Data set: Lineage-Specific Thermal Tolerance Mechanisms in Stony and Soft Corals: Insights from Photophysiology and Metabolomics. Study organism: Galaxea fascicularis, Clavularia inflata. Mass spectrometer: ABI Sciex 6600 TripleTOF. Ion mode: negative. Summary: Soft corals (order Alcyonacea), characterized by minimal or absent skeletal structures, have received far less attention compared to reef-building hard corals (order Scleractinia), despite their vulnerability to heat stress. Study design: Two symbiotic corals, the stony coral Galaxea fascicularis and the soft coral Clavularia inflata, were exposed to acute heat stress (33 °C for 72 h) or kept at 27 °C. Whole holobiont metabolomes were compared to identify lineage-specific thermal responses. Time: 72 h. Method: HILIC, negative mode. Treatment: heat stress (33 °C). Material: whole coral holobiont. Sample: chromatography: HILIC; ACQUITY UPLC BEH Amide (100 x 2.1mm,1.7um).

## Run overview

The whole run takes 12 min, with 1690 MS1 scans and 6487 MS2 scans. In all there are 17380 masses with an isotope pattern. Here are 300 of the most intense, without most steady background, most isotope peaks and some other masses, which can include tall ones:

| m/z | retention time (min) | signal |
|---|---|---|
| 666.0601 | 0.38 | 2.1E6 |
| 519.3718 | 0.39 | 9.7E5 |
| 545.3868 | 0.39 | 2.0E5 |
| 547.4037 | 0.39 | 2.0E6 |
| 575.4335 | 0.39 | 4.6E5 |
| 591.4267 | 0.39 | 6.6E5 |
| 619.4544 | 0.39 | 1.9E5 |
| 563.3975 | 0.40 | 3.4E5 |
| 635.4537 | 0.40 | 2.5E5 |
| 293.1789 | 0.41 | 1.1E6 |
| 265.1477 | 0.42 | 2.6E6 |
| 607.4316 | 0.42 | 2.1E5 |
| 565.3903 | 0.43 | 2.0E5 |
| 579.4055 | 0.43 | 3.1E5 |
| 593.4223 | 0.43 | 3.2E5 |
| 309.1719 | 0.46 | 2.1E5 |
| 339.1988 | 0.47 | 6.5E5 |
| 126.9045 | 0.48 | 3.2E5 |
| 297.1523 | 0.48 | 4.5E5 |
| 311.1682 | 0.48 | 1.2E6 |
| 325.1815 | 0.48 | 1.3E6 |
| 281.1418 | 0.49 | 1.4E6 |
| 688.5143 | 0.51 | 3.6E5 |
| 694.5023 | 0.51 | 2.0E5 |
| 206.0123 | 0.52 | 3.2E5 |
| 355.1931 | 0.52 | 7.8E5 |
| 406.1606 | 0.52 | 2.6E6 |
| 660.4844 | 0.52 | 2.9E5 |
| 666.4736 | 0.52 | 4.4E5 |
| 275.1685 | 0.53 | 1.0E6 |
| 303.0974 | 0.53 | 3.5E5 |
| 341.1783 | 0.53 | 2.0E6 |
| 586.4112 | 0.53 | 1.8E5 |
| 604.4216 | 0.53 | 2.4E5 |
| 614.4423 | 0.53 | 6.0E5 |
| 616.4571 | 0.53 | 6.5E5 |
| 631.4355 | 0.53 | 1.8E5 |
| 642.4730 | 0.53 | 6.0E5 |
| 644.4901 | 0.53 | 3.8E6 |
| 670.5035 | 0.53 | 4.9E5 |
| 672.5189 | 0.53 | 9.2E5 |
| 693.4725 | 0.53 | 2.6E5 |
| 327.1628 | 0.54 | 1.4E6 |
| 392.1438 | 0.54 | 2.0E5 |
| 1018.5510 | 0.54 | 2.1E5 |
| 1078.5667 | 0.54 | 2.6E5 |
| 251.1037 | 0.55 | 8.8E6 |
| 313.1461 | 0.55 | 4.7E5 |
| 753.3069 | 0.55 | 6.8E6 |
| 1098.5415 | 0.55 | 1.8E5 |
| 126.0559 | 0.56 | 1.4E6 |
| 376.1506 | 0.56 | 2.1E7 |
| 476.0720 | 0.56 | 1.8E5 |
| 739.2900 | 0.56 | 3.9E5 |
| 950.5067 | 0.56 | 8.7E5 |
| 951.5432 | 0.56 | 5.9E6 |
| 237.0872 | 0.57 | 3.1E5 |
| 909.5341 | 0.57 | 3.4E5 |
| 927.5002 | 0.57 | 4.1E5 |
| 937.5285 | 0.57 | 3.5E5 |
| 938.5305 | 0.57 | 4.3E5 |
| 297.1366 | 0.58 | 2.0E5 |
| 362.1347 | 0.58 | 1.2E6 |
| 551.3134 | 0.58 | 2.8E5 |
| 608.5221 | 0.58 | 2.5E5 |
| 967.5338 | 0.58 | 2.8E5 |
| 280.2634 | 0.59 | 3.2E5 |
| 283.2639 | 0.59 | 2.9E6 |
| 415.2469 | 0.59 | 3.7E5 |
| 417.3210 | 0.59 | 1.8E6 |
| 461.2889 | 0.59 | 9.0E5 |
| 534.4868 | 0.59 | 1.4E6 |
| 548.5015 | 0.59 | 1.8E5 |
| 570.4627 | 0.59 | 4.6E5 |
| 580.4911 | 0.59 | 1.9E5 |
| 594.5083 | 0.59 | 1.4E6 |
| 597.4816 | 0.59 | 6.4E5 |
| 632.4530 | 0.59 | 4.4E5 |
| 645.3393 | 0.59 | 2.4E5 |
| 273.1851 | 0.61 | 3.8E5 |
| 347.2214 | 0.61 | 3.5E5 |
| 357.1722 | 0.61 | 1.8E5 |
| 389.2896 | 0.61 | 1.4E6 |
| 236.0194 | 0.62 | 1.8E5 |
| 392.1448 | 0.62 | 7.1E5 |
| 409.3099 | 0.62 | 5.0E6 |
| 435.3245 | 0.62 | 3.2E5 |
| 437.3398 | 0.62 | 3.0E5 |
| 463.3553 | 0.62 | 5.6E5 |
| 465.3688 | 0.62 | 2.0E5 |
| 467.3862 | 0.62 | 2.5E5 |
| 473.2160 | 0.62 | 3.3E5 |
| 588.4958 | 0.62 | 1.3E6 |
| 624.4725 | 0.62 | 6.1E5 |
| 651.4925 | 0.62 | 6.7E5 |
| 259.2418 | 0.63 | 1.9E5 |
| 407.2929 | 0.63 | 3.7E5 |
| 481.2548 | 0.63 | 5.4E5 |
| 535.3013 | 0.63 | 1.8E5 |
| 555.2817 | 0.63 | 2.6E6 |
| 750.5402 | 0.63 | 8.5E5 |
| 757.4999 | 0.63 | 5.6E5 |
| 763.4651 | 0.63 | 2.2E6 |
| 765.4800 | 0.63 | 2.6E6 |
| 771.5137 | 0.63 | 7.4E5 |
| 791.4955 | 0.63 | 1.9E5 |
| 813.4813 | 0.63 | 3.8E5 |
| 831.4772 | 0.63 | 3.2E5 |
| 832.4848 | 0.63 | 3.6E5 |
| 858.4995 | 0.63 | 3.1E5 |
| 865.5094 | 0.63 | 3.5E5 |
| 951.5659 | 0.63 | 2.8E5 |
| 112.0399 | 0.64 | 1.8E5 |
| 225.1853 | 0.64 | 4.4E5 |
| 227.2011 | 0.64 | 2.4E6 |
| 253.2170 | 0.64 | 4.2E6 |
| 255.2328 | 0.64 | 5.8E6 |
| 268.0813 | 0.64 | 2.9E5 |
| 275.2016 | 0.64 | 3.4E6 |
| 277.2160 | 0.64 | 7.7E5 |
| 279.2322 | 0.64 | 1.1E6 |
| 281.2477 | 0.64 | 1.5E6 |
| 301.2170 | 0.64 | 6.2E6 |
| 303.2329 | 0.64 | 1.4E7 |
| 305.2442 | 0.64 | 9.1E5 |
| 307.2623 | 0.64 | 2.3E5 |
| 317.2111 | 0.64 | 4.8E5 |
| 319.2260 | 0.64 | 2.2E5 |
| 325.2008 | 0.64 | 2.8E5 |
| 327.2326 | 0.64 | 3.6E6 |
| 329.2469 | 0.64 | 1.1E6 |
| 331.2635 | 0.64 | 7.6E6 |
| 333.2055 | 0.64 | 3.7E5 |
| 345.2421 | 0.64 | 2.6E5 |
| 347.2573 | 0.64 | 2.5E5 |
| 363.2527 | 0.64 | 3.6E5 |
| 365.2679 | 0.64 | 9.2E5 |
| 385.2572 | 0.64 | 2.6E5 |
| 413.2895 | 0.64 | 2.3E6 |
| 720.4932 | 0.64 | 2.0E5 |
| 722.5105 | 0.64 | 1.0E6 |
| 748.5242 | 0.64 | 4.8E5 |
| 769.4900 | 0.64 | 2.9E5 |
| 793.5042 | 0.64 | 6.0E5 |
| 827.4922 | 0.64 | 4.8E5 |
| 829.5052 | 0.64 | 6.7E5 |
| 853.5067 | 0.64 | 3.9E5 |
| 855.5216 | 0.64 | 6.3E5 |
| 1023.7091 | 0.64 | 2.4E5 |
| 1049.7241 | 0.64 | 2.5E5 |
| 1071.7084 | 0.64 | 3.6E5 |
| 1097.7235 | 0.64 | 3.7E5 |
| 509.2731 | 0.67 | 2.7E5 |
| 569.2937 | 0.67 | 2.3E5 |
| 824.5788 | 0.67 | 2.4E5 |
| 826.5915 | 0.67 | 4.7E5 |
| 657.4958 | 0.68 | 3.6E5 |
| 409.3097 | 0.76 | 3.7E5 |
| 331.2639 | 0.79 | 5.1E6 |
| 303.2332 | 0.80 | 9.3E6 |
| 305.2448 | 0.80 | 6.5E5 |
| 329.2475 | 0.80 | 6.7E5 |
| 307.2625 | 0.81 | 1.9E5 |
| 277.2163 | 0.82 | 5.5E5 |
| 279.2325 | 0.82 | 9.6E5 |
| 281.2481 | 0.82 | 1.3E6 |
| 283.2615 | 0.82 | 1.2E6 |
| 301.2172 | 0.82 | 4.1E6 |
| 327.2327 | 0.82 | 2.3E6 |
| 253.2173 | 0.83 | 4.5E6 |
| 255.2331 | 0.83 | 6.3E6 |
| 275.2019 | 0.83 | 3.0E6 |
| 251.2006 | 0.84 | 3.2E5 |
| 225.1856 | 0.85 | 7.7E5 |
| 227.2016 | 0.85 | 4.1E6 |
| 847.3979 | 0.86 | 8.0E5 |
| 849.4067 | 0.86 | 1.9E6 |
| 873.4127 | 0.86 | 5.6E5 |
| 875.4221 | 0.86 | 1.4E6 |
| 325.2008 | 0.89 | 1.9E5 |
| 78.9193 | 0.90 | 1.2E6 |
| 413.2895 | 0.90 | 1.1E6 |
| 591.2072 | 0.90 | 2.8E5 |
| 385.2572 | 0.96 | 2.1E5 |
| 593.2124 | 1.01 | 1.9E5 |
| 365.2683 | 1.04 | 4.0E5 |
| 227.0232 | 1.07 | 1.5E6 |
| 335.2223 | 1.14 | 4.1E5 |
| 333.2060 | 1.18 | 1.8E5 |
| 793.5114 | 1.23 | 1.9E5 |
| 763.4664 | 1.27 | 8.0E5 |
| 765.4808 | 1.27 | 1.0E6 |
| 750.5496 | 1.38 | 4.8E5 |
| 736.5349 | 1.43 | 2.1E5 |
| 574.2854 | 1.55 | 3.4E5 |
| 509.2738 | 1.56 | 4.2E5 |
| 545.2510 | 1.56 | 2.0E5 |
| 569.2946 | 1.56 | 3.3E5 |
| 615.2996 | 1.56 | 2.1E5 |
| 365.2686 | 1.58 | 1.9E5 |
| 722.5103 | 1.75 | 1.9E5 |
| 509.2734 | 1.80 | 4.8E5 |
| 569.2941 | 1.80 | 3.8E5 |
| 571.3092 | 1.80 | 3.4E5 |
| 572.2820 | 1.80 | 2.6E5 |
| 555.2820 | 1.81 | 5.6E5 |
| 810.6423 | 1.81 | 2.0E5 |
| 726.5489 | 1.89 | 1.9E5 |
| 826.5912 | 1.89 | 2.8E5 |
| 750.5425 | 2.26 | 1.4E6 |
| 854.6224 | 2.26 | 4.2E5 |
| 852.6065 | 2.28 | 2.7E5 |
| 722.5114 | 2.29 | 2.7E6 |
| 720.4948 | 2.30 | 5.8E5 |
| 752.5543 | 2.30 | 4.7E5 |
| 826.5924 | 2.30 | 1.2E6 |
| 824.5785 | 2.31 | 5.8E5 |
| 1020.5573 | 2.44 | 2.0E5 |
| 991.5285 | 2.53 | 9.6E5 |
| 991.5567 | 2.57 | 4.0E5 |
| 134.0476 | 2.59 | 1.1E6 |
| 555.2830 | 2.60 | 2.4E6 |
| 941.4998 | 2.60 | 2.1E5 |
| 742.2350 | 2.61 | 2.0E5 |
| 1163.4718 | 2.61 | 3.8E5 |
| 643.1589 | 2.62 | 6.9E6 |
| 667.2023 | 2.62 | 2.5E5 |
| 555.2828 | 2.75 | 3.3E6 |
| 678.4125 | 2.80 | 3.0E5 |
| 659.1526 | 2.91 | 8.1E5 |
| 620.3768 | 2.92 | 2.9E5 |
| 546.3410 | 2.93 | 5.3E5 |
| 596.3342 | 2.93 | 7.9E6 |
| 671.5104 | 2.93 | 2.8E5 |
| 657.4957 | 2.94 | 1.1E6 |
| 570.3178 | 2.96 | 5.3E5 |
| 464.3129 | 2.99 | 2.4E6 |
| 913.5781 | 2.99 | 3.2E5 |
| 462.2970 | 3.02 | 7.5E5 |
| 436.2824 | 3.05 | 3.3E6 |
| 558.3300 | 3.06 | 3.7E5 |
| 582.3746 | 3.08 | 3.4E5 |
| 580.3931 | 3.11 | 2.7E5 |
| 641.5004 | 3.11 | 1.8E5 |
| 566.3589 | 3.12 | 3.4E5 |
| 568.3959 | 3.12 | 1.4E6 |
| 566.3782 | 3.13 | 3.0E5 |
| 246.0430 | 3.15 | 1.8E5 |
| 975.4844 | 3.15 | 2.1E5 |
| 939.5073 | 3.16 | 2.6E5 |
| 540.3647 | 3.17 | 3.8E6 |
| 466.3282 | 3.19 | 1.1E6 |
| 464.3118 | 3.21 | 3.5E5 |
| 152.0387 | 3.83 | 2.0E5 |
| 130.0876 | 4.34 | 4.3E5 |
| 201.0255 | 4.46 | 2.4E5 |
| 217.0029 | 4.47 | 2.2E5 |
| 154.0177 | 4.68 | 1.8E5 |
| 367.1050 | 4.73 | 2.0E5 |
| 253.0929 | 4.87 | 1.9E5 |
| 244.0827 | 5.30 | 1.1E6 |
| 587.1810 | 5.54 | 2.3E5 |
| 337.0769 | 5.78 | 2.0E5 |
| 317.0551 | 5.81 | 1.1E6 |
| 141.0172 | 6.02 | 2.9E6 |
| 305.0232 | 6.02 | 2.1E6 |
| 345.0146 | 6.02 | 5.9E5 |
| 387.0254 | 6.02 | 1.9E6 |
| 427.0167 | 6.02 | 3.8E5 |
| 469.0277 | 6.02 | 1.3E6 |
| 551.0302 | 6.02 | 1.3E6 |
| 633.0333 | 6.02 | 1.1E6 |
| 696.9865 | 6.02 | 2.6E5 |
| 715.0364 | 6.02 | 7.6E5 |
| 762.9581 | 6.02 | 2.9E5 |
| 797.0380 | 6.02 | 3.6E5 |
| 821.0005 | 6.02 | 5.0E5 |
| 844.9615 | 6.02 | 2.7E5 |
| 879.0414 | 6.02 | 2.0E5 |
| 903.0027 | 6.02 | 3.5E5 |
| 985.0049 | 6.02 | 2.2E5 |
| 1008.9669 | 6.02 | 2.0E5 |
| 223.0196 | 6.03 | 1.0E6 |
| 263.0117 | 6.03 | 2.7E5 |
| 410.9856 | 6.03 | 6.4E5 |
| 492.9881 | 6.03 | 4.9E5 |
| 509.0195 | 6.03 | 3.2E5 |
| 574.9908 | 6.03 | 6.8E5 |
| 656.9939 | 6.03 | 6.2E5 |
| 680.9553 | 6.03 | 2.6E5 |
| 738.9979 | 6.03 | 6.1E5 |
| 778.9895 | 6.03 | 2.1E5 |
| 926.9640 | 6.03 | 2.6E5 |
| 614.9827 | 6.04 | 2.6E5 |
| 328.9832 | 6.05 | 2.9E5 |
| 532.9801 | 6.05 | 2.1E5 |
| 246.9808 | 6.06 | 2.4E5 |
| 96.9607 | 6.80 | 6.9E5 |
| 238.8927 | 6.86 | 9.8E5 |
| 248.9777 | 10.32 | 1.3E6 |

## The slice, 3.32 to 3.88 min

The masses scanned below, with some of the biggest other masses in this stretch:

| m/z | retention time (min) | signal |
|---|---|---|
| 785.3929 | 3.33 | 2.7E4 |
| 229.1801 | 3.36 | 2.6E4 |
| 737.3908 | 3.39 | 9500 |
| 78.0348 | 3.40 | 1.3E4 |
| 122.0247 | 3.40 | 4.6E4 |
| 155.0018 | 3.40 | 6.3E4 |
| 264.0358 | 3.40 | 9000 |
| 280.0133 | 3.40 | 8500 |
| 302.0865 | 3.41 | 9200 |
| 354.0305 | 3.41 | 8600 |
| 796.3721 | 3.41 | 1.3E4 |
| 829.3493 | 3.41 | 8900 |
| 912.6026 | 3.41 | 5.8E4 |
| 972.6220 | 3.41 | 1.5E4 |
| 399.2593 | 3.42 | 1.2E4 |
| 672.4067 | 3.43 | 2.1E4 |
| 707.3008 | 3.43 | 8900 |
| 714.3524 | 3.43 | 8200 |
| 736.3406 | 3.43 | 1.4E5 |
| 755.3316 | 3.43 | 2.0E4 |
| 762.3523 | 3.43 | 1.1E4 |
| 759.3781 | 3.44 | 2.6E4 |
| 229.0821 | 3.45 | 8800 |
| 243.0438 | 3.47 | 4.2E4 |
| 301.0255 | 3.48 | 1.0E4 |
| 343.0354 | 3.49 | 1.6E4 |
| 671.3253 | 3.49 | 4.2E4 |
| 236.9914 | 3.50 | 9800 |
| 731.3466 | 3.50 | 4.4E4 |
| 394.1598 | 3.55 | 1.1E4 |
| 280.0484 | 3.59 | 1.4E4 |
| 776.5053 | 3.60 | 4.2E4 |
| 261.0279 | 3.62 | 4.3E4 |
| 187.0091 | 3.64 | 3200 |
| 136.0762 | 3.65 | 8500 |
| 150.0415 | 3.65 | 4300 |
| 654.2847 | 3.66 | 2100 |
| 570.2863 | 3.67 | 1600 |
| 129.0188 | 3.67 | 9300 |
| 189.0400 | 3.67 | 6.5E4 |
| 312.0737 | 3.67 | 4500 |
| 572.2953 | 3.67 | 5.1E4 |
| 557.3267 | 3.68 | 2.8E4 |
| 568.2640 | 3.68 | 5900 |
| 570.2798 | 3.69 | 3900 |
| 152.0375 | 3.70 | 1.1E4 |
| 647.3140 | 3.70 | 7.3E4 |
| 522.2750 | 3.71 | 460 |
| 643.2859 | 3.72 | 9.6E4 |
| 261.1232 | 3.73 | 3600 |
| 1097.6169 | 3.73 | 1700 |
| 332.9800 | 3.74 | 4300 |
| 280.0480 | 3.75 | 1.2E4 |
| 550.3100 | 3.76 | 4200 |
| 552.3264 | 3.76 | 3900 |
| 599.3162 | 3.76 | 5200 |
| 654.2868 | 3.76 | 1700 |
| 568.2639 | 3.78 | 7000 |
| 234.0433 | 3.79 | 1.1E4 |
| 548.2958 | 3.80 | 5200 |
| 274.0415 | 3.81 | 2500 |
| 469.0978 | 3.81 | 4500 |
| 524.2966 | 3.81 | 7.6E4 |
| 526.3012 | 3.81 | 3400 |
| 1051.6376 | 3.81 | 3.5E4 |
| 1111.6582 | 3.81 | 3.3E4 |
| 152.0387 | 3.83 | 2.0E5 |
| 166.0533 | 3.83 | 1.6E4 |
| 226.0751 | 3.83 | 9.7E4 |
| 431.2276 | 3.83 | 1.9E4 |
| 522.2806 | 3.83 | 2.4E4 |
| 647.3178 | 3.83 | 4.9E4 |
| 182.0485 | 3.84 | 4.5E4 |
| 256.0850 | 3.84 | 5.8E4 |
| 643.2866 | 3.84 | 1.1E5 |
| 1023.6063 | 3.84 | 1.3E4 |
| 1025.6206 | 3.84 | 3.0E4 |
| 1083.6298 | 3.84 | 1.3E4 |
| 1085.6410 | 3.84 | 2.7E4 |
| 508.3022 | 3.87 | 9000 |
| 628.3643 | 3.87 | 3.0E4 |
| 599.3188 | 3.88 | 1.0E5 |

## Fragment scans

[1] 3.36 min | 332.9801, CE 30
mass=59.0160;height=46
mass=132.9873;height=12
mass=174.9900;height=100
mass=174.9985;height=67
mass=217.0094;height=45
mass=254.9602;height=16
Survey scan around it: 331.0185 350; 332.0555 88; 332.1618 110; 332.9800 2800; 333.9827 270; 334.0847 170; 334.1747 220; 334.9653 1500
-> Ranked ion formulas (unconfirmed): C10H6FN2O8S-, score 0.51. The first would be C10H7FN2O8S as [M-H]-. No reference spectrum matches.

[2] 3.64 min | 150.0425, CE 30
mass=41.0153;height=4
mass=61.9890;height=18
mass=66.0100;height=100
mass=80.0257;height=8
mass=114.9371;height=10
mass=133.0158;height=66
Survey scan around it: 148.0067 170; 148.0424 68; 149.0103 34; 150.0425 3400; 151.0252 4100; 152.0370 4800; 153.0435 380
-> Ion formula C5H4N5O-; adduct and structure open. This scan alone may not settle the call. Estimated probability 0.96.
Peaks: m/z 80.0257 C3H2N3- (loss of C2H2N2O)

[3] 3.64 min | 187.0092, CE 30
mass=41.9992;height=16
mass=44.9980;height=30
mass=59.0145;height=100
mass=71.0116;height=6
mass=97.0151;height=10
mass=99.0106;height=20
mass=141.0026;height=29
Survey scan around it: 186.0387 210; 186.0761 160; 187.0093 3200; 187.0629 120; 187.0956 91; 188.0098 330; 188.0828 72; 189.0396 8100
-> Precursor loses CH2O2 to 141.0026. Small ions: 59.0145 C2H3O2-. No confident formula. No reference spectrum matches.

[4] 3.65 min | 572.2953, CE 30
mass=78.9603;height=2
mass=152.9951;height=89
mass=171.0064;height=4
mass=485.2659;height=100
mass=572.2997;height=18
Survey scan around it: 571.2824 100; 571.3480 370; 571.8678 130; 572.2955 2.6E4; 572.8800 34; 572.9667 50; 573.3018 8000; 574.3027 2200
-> A weak lead: LPS 22:4, C28H48NO9P, [M-H]-. Estimated probability 0.55.
Peaks: m/z 152.9951 C3H6O5P-; m/z 485.2659 C25H42O7P- (loss of C3H5NO2); m/z 572.2997 C28H47NO9P- precursor

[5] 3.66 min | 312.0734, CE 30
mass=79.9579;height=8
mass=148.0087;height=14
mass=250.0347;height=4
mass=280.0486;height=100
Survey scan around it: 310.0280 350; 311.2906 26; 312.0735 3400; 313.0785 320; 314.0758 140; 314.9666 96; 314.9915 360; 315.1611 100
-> C10H18NO8S-; most likely C10H19NO8S as [M-H]-. No structure assigned. This scan alone may not settle the call. Estimated probability 0.74.
Peaks: m/z 148.0087 C4H6NO3S-; m/z 280.0486 C9H14NO7S- (loss of CH4O)

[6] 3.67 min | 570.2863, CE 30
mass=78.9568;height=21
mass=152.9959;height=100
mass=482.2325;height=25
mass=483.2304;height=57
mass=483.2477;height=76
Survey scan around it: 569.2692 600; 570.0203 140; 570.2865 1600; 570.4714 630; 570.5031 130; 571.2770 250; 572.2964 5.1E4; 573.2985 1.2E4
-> A weak lead: LPS 22:5, C28H46NO9P, [M-H]-. Estimated probability 0.51.
Peaks: m/z 152.9959 C3H6O5P-; m/z 482.2325 C24H37NO7P- (loss of C4H8O2); m/z 483.2477 C25H40O7P- (loss of C3H5NO2)

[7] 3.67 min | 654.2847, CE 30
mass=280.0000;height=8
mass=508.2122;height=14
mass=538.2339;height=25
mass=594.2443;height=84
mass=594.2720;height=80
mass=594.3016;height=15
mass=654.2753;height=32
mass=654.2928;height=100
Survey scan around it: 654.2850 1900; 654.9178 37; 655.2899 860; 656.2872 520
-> Ranked ion formulas (unconfirmed): C42H40NO6-, score 0.17. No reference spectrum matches.

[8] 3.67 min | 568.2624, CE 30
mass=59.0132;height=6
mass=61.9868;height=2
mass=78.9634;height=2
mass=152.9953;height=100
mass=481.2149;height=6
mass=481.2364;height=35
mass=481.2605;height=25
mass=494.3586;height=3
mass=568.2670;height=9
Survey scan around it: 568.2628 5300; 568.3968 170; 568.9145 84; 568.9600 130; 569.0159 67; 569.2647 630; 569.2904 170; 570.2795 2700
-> Probably LPS 22:6, C28H44NO9P, as [M-H]-. Estimated probability 0.80.
Peaks: m/z 59.0132 C2H3O2-; m/z 152.9953 C3H6O5P-; m/z 481.2364 C25H38O7P- (loss of C3H5NO2); m/z 568.2670 C28H43NO9P- precursor

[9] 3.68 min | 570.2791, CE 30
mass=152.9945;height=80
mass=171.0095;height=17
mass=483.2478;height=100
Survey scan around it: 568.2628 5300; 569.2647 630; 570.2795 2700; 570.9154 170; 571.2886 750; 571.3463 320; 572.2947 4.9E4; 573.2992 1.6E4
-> A weak lead: LPS 22:5, C28H46NO9P, [M-H]-. Estimated probability 0.55.
Peaks: m/z 152.9945 C3H6O5P-; m/z 483.2478 C25H40O7P- (loss of C3H5NO2)

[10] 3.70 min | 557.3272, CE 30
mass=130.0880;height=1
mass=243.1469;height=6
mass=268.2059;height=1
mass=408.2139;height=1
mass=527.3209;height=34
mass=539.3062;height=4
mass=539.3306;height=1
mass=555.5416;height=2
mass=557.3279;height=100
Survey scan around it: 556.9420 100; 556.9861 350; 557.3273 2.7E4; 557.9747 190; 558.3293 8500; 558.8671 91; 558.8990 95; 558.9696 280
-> C25H45N6O8-; most likely C25H46N6O8 as [M-H]-. No structure assigned. This scan alone may not settle the call. Estimated probability 0.75.
Peaks: m/z 527.3209 C24H43N6O7- (loss of CH2O); m/z 557.3279 C25H45N6O8- precursor

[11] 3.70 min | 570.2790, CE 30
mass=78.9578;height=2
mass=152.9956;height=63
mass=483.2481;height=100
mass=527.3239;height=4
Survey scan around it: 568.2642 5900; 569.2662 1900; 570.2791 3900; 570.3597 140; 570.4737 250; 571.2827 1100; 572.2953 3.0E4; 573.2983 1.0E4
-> Probably LPS 22:5, C28H46NO9P, as [M-H]-. Estimated probability 0.82.
Peaks: m/z 152.9956 C3H6O5P-; m/z 483.2481 C25H40O7P- (loss of C3H5NO2)

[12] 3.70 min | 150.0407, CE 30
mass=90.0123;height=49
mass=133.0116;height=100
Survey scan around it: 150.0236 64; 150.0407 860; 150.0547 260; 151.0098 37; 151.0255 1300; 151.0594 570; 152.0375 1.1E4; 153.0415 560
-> Ion formula C5H4N5O-; adduct and structure open. This scan alone may not settle the call.

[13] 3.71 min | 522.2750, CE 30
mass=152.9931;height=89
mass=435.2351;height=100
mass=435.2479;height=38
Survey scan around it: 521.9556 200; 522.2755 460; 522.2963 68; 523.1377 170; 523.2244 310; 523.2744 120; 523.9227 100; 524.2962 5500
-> Ion formula C24H45NO9P-; adduct and structure open.

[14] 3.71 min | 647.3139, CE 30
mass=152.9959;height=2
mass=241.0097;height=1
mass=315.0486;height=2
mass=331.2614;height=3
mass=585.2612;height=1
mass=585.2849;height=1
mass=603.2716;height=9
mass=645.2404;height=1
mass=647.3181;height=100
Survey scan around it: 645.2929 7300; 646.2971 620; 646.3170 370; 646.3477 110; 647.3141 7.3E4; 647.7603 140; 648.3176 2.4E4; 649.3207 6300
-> Ion formula C31H52O12P-; adduct and structure open. This scan alone may not settle the call.

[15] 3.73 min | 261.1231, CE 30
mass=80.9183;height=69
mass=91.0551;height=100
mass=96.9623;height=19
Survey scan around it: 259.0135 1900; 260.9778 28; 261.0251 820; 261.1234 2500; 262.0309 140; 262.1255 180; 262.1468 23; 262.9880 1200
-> Tentative composition C14H17N2O3-. This scan alone may not settle the call. Estimated probability 0.79.
Peaks: m/z 91.0551 C7H7-

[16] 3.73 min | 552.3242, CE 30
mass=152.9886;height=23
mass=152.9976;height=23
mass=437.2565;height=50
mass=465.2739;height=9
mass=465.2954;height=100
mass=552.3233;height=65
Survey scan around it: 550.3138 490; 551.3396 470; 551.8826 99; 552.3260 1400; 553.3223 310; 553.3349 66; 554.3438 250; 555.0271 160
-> A weak lead: LPS 20:1, C26H50NO9P, [M-H]-. What was isolated is the M+2 isotope of that ion. Estimated probability 0.53.

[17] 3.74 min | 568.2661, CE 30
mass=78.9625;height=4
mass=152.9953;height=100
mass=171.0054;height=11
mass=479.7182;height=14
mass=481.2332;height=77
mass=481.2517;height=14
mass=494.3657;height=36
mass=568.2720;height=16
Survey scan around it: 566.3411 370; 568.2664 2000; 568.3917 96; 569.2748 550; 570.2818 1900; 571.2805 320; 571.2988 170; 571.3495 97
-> Probably LPS 22:6, C28H44NO9P, as [M-H]-. Estimated probability 0.83.
Peaks: m/z 152.9953 C3H6O5P-; m/z 171.0054 C3H8O6P-; m/z 481.2332 C25H38O7P- (loss of C3H5NO2); m/z 568.2720 C28H43NO9P- precursor

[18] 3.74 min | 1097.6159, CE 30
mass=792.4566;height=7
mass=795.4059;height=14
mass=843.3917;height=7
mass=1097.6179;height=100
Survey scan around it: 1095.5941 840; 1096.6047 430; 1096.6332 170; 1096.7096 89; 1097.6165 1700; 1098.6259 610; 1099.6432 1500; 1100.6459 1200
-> A weak lead: LPS 20:2, C26H48NO9P, [2M-H]-. This ion alone may not settle the call. Estimated probability 0.55.

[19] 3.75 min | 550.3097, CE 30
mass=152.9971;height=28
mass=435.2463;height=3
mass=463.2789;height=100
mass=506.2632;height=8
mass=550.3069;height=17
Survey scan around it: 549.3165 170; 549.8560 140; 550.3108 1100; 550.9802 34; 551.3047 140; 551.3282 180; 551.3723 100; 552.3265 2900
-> C26H49NO9P-; most likely C26H50NO9P as [M-H]-. No structure assigned. Estimated probability 0.90. Class: Glycerophospholipids. This scan alone may not settle the call.
Peaks: m/z 152.9971 C3H6O5P-; m/z 463.2789 C23H44O7P- (loss of C3H5NO2)

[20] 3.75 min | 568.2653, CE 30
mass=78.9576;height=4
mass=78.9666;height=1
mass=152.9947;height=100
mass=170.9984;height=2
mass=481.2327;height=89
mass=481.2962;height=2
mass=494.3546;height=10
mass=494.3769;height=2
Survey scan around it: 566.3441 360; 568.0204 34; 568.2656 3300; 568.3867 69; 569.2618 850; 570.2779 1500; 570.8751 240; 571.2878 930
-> A weak lead: LPS 22:6, C28H44NO9P, [M-H]-. Estimated probability 0.53.
Peaks: m/z 152.9947 C3H6O5P-; m/z 481.2327 C25H38O7P- (loss of C3H5NO2)

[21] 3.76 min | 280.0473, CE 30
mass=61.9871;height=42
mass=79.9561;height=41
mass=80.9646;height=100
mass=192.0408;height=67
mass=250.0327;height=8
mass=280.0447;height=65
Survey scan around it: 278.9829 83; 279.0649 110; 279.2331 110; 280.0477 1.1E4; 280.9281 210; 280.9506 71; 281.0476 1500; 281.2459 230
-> Tentative composition C9H14NO7S-. This scan alone may not settle the call. Estimated probability 0.82.
Peaks: m/z 80.9646 HO3S-

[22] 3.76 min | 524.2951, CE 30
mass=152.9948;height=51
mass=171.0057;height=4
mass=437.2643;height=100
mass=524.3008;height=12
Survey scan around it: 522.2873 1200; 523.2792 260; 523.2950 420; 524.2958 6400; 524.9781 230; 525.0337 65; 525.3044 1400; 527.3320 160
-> A weak lead: LPS 18:0, C24H48NO9P, [M-H]-. Estimated probability 0.55.
Peaks: m/z 152.9948 C3H6O5P-; m/z 171.0057 C3H8O6P-; m/z 437.2643 C21H42O7P- (loss of C3H5NO2); m/z 524.3008 C24H47NO9P- precursor

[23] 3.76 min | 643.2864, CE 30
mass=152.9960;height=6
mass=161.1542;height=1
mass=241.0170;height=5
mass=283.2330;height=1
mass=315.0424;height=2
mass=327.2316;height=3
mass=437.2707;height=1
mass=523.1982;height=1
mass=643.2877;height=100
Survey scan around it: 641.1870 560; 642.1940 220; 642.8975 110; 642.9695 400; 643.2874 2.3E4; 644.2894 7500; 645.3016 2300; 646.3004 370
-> Probably LPI 22:6, C31H49O12P, as [M-H]-. Estimated probability 0.90.
Peaks: m/z 152.9960 C3H6O5P-; m/z 161.1542 C9H21O2-; m/z 523.1982 C22H36O12P-; m/z 643.2877 C31H48O12P- precursor

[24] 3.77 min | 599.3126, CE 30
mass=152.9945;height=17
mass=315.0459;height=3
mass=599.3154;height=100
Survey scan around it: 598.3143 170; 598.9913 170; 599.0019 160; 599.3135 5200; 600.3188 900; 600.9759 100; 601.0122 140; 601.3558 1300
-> A weak lead: LPI 18:0, C27H53O12P, [M-H]-. This scan alone may not settle the call. Estimated probability 0.57.
Peaks: m/z 152.9945 C3H6O5P-; m/z 599.3154 C27H52O12P- precursor

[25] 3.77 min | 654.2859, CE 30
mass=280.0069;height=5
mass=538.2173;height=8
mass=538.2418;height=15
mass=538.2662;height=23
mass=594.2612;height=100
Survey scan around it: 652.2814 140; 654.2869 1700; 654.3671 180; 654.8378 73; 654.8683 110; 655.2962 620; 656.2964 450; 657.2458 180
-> Precursor loses C2H4O2 to 594.2612. Ranked ion formulas (unconfirmed): C24H48NO19-, score 0.11. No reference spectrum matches.

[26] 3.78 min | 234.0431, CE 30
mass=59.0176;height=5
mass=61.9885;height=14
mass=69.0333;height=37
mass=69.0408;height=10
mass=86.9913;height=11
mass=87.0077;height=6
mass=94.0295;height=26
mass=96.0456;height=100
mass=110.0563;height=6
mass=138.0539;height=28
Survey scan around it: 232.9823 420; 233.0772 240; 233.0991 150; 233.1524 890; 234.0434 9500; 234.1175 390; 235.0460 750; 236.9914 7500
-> Ion formula C8H12NO5S-; adduct and structure open. This scan alone may not settle the call. Estimated probability 0.94.
Peaks: m/z 69.0333 C4H5O-; m/z 86.9913 C3H3OS-; m/z 87.0077 C3H3O3-; m/z 94.0295 C5H4NO-; m/z 96.0456 C5H6NO-

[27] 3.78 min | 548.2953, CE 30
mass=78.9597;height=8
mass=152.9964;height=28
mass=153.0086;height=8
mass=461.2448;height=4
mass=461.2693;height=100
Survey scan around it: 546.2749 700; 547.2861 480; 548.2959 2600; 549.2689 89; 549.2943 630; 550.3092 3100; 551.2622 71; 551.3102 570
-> C26H47NO9P-; most likely C26H48NO9P as [M-H]-. No structure assigned. Estimated probability 0.84. Class: Glycerophospholipids.
Peaks: m/z 78.9597 O3P-; m/z 152.9964 C3H6O5P-

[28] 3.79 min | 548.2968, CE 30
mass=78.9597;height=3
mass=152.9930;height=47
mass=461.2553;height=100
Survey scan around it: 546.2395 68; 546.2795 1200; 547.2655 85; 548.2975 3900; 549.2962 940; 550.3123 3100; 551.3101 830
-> Ion formula C26H47NO9P-; adduct and structure open. This scan alone may not settle the call.

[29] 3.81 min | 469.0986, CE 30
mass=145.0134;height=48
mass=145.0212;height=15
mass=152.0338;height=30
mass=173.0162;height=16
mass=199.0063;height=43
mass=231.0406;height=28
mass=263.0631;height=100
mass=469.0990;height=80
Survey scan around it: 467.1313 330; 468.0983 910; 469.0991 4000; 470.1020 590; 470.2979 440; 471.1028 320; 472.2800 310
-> Ranked ion formulas (unconfirmed): C19H22N2O10P-, score 0.19. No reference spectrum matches.

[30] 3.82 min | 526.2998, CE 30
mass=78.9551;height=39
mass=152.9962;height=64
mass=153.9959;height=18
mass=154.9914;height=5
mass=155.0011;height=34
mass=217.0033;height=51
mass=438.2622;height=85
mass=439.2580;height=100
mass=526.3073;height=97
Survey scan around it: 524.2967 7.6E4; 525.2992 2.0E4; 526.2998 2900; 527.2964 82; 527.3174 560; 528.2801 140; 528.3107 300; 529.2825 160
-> Tentative composition C24H47NO9P-. What was isolated is the M+2 isotope of that ion. Estimated probability 0.61.

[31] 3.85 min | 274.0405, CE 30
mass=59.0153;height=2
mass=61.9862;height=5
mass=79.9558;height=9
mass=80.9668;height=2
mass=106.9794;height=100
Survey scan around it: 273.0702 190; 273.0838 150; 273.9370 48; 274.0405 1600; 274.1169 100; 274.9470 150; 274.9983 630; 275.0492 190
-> Ranked ion formulas (unconfirmed): C10H12NO6S-, score 0.23. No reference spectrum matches.

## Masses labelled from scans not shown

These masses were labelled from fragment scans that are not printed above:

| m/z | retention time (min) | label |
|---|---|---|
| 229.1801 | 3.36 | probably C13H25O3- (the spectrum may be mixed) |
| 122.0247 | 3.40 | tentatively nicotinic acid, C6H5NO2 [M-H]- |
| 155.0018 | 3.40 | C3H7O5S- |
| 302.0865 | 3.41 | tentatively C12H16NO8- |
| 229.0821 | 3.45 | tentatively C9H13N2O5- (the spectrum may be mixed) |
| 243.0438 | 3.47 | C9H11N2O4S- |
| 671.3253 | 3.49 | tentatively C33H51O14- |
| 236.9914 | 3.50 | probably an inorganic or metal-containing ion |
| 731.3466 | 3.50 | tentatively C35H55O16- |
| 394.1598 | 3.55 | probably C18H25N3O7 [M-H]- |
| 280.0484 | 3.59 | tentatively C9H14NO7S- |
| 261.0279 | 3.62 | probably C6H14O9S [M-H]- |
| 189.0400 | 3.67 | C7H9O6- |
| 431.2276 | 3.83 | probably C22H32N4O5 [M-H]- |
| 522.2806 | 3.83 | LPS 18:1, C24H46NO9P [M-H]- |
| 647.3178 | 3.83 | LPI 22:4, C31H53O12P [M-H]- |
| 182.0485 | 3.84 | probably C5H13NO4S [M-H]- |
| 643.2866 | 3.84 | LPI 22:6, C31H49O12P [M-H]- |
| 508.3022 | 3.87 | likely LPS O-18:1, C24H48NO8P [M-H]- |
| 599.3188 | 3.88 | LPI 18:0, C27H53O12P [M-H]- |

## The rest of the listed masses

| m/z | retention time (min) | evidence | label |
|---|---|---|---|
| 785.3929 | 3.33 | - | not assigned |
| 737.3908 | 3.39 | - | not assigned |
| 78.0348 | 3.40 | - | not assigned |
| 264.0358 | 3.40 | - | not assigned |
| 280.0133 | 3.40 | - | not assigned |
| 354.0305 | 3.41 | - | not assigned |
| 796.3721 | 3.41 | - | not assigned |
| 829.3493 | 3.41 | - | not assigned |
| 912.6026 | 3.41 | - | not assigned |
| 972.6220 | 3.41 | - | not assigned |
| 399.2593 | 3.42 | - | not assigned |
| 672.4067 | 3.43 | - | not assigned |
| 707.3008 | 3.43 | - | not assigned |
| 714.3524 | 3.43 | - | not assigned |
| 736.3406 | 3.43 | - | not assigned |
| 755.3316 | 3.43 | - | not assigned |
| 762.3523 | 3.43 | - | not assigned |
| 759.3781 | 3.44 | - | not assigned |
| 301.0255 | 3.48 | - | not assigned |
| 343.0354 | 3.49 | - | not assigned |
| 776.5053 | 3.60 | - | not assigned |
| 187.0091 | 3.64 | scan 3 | not assigned |
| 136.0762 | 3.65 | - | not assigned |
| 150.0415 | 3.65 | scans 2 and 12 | probably C5H4N5O- |
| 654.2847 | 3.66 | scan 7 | not assigned |
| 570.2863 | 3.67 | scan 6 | tentatively LPS 22:5, C28H46NO9P [M-H]- |
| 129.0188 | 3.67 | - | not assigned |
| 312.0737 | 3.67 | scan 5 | probably C10H19NO8S [M-H]- |
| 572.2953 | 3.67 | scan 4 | tentatively LPS 22:4, C28H48NO9P [M-H]- |
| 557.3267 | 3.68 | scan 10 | probably C25H46N6O8 [M-H]- |
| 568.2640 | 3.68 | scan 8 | likely LPS 22:6, C28H44NO9P [M-H]- |
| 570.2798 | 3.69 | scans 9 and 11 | likely LPS 22:5, C28H46NO9P [M-H]- |
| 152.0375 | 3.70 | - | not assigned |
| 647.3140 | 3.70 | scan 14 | probably C31H52O12P- |
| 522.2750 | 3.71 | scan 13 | probably C24H45NO9P- |
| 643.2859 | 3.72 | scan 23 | likely LPI 22:6, C31H49O12P [M-H]- |
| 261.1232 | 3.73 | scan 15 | tentatively C14H17N2O3- |
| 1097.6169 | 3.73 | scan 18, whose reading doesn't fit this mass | not assigned |
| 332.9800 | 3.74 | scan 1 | not assigned |
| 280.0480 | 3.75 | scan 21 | tentatively C9H14NO7S- |
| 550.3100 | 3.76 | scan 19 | probably C26H50NO9P [M-H]- |
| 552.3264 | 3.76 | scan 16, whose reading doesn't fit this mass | not assigned |
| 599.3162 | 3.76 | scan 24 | tentatively LPI 18:0, C27H53O12P [M-H]- |
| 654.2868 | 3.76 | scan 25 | not assigned |
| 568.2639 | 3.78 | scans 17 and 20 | likely LPS 22:6, C28H44NO9P [M-H]- |
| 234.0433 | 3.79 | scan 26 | probably C8H12NO5S- |
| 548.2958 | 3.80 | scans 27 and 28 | probably C26H48NO9P [M-H]- |
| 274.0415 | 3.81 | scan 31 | not assigned |
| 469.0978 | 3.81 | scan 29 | not assigned |
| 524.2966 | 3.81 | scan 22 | tentatively LPS 18:0, C24H48NO9P [M-H]- |
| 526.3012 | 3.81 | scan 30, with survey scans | probably an isotope peak of 524.2966 |
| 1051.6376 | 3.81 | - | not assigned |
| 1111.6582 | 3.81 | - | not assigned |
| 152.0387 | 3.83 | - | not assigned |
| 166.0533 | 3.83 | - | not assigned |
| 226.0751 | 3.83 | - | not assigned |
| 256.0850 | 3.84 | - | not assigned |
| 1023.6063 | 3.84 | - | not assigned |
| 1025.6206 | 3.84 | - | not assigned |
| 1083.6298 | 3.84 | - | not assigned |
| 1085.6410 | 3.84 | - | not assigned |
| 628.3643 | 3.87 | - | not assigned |